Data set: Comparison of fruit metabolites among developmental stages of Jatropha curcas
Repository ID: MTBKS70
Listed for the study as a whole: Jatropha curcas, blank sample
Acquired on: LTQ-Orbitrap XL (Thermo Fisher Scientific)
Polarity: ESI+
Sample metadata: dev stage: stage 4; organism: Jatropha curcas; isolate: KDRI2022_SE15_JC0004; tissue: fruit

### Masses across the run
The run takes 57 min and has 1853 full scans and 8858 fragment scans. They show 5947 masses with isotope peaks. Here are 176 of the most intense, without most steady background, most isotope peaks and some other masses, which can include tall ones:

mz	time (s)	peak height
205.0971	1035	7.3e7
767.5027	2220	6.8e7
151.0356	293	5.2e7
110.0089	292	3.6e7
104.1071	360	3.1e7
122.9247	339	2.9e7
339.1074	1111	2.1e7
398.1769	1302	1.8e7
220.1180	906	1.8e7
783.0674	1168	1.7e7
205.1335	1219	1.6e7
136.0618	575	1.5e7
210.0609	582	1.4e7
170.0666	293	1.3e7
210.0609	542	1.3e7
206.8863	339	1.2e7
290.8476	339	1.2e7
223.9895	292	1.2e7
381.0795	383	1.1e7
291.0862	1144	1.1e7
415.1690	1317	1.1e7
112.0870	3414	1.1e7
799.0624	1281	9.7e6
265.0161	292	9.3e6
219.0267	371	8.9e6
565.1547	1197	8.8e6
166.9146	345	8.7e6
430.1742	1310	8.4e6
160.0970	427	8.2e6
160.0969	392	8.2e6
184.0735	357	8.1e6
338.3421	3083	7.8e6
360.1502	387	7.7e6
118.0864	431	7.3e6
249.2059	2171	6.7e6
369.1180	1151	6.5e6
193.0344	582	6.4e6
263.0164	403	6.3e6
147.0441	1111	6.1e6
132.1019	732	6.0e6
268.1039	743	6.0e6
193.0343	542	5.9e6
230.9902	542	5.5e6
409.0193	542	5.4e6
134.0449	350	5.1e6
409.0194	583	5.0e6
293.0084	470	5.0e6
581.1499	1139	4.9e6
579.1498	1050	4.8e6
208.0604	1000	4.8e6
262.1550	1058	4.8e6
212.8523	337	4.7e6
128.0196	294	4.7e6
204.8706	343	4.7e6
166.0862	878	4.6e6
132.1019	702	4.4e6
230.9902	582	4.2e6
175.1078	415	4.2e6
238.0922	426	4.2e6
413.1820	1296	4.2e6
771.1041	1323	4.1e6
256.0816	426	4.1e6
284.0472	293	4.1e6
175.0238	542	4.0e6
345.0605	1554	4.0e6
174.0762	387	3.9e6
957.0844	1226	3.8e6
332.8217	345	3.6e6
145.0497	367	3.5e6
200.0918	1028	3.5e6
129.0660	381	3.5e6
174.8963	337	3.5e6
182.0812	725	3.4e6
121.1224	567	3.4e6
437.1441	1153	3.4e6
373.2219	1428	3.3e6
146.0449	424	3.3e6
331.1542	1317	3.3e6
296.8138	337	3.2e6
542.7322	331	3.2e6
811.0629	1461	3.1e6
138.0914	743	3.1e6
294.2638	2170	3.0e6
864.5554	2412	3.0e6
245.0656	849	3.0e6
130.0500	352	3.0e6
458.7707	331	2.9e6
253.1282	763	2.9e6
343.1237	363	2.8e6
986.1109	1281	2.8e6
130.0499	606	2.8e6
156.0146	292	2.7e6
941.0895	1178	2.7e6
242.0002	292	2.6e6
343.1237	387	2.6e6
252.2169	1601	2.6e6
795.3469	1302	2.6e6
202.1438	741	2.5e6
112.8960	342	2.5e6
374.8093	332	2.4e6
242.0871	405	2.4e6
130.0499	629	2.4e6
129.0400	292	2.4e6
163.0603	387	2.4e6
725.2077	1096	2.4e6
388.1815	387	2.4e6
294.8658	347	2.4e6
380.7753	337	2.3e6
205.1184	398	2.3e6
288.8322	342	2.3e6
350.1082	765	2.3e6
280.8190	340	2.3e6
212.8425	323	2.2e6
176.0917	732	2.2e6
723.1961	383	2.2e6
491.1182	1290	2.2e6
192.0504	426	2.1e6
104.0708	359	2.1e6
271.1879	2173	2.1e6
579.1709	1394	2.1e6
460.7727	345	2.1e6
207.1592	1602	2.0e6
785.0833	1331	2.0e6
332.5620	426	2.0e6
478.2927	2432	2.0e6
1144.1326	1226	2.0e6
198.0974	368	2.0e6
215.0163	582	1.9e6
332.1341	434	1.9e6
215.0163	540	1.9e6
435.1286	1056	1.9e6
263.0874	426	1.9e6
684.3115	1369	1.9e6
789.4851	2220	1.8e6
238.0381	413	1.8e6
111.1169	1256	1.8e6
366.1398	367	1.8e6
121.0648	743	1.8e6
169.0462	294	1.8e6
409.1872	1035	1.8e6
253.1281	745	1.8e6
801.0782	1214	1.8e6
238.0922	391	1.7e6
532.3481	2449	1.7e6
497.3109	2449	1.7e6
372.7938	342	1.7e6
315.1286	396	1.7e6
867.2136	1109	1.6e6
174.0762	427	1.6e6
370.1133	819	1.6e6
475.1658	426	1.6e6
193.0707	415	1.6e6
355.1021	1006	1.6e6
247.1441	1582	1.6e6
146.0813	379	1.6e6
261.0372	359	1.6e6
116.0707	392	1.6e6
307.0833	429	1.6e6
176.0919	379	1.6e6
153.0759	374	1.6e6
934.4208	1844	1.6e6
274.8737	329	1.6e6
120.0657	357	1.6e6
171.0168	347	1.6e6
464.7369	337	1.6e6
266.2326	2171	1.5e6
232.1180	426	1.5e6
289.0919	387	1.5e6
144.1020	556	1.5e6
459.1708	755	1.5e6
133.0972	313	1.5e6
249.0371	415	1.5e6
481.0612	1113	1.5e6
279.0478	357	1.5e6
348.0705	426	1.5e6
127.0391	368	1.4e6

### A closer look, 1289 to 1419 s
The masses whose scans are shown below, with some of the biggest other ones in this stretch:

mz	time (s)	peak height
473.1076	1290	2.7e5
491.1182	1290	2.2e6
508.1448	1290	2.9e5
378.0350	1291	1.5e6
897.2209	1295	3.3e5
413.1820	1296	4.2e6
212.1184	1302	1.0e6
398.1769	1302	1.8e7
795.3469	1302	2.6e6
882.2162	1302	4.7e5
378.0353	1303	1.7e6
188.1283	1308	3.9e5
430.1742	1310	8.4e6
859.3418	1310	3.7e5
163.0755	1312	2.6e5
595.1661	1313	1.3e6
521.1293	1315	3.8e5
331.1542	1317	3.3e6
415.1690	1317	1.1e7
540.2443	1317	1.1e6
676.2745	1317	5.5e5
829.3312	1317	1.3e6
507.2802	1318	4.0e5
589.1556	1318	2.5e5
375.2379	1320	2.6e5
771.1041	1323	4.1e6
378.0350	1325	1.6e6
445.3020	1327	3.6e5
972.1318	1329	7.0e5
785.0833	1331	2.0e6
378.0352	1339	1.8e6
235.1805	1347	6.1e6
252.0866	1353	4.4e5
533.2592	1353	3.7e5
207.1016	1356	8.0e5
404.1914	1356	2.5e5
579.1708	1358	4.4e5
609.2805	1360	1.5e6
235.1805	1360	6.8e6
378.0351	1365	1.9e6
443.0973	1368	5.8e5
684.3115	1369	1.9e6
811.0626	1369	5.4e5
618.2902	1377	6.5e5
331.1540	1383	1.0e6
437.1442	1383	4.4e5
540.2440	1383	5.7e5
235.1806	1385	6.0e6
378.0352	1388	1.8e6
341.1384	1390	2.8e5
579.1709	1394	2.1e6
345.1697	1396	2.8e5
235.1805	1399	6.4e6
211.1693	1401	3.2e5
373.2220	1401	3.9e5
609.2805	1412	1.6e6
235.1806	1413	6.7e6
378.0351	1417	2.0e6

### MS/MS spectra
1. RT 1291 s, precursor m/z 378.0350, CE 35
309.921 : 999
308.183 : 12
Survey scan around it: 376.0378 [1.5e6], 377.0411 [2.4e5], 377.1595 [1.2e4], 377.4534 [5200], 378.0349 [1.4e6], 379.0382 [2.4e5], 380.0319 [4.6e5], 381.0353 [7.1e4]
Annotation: Likely inorganic or metal-containing ion. This scan alone may not settle the call. Confidence 0.78.

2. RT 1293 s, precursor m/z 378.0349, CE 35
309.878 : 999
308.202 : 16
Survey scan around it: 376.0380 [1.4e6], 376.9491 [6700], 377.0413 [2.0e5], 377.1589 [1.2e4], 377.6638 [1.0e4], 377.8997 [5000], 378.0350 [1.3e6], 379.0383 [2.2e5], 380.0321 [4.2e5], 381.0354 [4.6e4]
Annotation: Likely inorganic or metal-containing ion. This scan alone may not settle the call. Confidence 0.78.

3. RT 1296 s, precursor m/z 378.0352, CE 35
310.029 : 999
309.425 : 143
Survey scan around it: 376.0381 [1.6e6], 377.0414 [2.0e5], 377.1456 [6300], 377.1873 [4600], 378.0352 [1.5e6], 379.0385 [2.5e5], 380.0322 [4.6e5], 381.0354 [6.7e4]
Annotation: Likely inorganic or metal-containing ion. This scan alone may not settle the call. Confidence 0.78.

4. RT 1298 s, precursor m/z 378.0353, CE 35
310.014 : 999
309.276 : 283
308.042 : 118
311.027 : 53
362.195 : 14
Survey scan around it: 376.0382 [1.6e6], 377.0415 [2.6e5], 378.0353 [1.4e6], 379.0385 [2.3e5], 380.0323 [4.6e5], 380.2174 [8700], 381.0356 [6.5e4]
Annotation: Likely inorganic or metal-containing ion. This scan alone may not settle the call. Confidence 0.78.

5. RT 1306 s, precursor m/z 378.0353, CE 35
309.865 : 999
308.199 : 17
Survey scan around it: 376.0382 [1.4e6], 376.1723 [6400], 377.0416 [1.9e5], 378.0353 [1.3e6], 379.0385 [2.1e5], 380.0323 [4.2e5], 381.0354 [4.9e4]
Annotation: Likely inorganic or metal-containing ion. This scan alone may not settle the call. Confidence 0.78.

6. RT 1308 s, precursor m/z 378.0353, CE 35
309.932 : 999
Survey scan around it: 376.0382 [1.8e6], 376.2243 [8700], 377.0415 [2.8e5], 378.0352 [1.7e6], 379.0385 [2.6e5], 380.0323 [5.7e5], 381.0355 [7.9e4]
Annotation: Likely inorganic or metal-containing ion. This scan alone may not settle the call. Confidence 0.78.

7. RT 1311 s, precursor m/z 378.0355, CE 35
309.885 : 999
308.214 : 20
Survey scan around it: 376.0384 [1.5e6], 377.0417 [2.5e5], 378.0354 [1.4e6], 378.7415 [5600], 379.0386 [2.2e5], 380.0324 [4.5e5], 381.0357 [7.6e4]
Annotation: Likely inorganic or metal-containing ion. This scan alone may not settle the call. Confidence 0.78.

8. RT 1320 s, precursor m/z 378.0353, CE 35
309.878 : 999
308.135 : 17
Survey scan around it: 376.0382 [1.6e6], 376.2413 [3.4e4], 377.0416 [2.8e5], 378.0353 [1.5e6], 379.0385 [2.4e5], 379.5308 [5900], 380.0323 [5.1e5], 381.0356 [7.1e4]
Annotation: Likely inorganic or metal-containing ion. This scan alone may not settle the call. Confidence 0.78.

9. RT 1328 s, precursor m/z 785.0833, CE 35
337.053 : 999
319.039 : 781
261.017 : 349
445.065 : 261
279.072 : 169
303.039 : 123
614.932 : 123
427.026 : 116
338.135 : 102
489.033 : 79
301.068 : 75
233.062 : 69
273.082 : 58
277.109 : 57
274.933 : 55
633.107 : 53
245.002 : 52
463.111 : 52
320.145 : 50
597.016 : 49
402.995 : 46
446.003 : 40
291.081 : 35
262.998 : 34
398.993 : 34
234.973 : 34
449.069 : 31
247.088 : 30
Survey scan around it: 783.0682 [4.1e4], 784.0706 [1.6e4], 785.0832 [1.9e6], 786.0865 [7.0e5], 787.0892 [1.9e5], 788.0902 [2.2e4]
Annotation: Best ion formula, uncertain: C34H25O22+. This scan alone may not settle the call. Confidence 0.80.
Annotated peaks: 301.068 C16H13O6+; 233.062 C16H9O2+

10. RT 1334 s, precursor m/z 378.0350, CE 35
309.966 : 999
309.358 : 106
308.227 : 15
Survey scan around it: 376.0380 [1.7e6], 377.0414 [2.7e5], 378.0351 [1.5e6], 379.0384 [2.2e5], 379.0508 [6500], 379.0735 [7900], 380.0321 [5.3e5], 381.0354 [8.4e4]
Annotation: Likely inorganic or metal-containing ion. This scan alone may not settle the call. Confidence 0.78.

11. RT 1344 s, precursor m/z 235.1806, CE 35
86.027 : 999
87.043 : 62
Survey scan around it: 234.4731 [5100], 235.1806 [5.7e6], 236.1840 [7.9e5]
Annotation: Best ion formula, uncertain: C14H23N2O+. Much of the strong signal is not assigned to this ion.

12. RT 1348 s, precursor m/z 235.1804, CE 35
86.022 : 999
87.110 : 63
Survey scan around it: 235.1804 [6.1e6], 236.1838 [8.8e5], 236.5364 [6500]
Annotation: Best ion formula, uncertain: C14H23N2O+. Much of the strong signal is not assigned to this ion.

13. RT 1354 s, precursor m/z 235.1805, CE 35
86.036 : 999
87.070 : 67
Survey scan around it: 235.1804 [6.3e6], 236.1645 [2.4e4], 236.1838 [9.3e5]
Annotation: Best ion formula, uncertain: C14H23N2O+. Much of the strong signal is not assigned to this ion.

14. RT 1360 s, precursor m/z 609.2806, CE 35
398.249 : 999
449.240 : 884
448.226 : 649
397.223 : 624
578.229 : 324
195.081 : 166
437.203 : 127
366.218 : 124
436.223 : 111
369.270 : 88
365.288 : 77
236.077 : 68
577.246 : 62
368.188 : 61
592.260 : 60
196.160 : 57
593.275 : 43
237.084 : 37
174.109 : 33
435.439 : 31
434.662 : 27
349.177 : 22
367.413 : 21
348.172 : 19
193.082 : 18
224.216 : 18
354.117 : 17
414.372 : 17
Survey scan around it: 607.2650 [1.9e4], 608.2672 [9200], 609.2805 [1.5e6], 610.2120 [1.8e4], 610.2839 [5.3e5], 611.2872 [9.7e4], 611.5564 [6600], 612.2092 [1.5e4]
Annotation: Ion C33H41N2O9+, likely [M+H]+ of C33H40N2O9; structure open. This scan alone may not settle the call. Confidence 0.81.
Structure candidates for C33H40N2O9 [M+H]+, most likely first: 23% Reserpine, COC(=O)C1C2CC3c4[nH]c5cc(OC)ccc5c4CCN3CC2CC(OC(=O)c2cc(OC)c(OC)c(OC)c2)C1OC; 22% Methoserpidine, COC(=O)C1C2CC3c4[nH]c5ccc(OC)cc5c4CCN3CC2CC(OC(=O)c2cc(OC)c(OC)c(OC)c2)C1OC; 55% not listed
Annotated peaks: 592.260 C33H38NO9+ (NH3 lost); 448.226 C31H30NO2+; 398.249 C28H32NO+; 397.223 C21H33O7+; 236.077 C8H14NO7+; 195.081 C14H11O+

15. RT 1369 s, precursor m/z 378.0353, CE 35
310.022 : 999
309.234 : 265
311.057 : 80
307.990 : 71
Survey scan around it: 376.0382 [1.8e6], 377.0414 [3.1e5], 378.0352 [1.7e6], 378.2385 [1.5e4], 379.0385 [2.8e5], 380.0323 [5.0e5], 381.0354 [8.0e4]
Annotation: Likely inorganic or metal-containing ion. This scan alone may not settle the call. Confidence 0.78.

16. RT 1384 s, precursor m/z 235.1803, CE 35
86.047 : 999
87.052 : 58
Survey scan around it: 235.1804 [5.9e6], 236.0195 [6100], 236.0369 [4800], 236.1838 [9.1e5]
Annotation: Best ion formula, uncertain: C14H23N2O+. Confidence 0.68.

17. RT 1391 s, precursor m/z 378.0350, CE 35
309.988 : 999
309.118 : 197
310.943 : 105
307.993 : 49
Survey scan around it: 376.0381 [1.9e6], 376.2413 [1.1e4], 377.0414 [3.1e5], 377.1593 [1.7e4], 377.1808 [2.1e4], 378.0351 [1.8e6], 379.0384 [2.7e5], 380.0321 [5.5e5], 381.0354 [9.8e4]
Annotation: Likely inorganic or metal-containing ion. This scan alone may not settle the call. Confidence 0.78.

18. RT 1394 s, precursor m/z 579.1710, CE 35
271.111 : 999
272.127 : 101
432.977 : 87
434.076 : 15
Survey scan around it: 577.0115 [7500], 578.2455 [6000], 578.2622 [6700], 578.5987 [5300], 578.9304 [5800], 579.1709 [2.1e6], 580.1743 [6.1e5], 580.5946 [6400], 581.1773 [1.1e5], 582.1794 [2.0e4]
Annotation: Best ion formula, uncertain: C27H31O14+. This scan alone may not settle the call. Confidence 0.88.
Structure candidates, most likely first: 21% Rhoifolin, CC1OC(OC2C(Oc3cc(O)c4c(=O)cc(-c5ccc(O)cc5)oc4c3)OC(CO)C(O)C2O)C(O)C(O)C1O as [M+H]+; 4% pelargonidin-3-O-rutinoside, CC1OC(OCC2OC(Oc3cc4c(O)cc(O)cc4[o+]c3-c3ccc(O)cc3)C(O)C(O)C2O)C(O)C(O)C1O as [M]+; 75% not listed
Annotated peaks: 271.111 C20H15O+

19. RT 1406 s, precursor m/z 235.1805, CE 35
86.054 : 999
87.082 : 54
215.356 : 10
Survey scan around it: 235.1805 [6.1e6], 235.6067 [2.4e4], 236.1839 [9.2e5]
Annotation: Best ion formula, uncertain: C14H23N2O+. Much of the strong signal is not assigned to this ion.

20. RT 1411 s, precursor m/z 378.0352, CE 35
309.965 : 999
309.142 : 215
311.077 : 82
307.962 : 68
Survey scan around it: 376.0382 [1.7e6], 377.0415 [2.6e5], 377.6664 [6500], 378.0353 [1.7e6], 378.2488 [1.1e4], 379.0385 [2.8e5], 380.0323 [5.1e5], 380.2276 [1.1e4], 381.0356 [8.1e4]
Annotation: Likely inorganic or metal-containing ion. This scan alone may not settle the call. Confidence 0.78.

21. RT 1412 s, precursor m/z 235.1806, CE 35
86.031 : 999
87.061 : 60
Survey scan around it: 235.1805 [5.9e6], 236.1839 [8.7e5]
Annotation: Best ion formula, uncertain: C14H23N2O+. Much of the strong signal is not assigned to this ion.

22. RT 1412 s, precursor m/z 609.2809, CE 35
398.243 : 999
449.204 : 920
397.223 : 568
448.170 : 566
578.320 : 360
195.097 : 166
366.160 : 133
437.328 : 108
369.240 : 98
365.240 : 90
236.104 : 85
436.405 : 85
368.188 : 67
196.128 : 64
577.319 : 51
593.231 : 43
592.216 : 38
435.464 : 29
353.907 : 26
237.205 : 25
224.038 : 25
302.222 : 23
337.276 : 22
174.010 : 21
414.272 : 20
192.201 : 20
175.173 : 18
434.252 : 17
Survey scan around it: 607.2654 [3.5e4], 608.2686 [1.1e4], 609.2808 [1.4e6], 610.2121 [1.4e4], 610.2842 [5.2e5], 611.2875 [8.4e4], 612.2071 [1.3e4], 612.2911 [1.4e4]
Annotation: Tentatively Reserpine, COC(=O)C1C2CC3c4[nH]c5cc(OC)ccc5c4CCN3CC2CC(OC(=O)c2cc(OC)c(OC)c(OC)c2)C1OC (C33H40N2O9, [M+H]+). This scan alone may not settle the call. Confidence 0.58.
Structure candidates for C33H40N2O9 [M+H]+, most likely first: 58% Reserpine, COC(=O)C1C2CC3c4[nH]c5cc(OC)ccc5c4CCN3CC2CC(OC(=O)c2cc(OC)c(OC)c(OC)c2)C1OC; 6% Methoserpidine, COC(=O)C1C2CC3c4[nH]c5ccc(OC)cc5c4CCN3CC2CC(OC(=O)c2cc(OC)c(OC)c(OC)c2)C1OC; 36% not listed
Annotated peaks: 397.223 C21H33O7+; 195.097 C6H15N2O5+

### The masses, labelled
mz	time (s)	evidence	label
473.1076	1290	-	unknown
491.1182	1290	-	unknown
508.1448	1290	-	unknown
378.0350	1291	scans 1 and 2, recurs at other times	probably an inorganic or metal-containing ion (perhaps background, or a peak's tail)
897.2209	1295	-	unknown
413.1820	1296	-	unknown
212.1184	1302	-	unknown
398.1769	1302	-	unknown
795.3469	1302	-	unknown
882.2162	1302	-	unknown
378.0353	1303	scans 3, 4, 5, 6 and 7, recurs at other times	probably an inorganic or metal-containing ion (perhaps background, or a peak's tail)
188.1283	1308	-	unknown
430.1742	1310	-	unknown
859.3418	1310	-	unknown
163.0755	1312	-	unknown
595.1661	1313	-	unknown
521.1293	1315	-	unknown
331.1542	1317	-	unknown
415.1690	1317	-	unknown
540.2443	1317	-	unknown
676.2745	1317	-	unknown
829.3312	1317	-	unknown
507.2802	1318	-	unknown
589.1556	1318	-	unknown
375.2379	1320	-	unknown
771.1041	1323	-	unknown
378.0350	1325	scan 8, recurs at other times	probably an inorganic or metal-containing ion (perhaps background, or a peak's tail)
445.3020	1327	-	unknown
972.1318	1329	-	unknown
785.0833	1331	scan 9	tentatively C34H25O22+
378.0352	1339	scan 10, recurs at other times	probably an inorganic or metal-containing ion (perhaps background, or a peak's tail)
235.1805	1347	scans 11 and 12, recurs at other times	tentatively C14H23N2O+ (the spectrum may be mixed) (perhaps background, or a peak's tail)
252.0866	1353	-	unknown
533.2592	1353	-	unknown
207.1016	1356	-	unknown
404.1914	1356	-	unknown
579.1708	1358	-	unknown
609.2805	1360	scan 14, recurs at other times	probably C33H40N2O9 [M+H]+ (perhaps background, or a peak's tail)
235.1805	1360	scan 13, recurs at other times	tentatively C14H23N2O+ (the spectrum may be mixed) (perhaps background, or a peak's tail)
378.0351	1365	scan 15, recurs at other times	probably an inorganic or metal-containing ion (perhaps background, or a peak's tail)
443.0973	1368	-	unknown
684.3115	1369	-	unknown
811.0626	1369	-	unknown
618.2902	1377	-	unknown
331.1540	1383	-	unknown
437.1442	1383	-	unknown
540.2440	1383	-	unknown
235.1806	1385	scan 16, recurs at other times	tentatively C14H23N2O+ (perhaps background, or a peak's tail)
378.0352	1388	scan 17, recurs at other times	probably an inorganic or metal-containing ion (perhaps background, or a peak's tail)
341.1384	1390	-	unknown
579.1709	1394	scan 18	tentatively C27H31O14+
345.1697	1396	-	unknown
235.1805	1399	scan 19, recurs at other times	tentatively C14H23N2O+ (the spectrum may be mixed) (perhaps background, or a peak's tail)
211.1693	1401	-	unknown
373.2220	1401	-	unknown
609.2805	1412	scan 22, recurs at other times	tentatively Reserpine, C33H40N2O9 [M+H]+, often an added standard (perhaps background, or a peak's tail)
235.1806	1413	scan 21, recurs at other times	tentatively C14H23N2O+ (the spectrum may be mixed) (perhaps background, or a peak's tail)
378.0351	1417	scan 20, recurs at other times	probably an inorganic or metal-containing ion (perhaps background, or a peak's tail)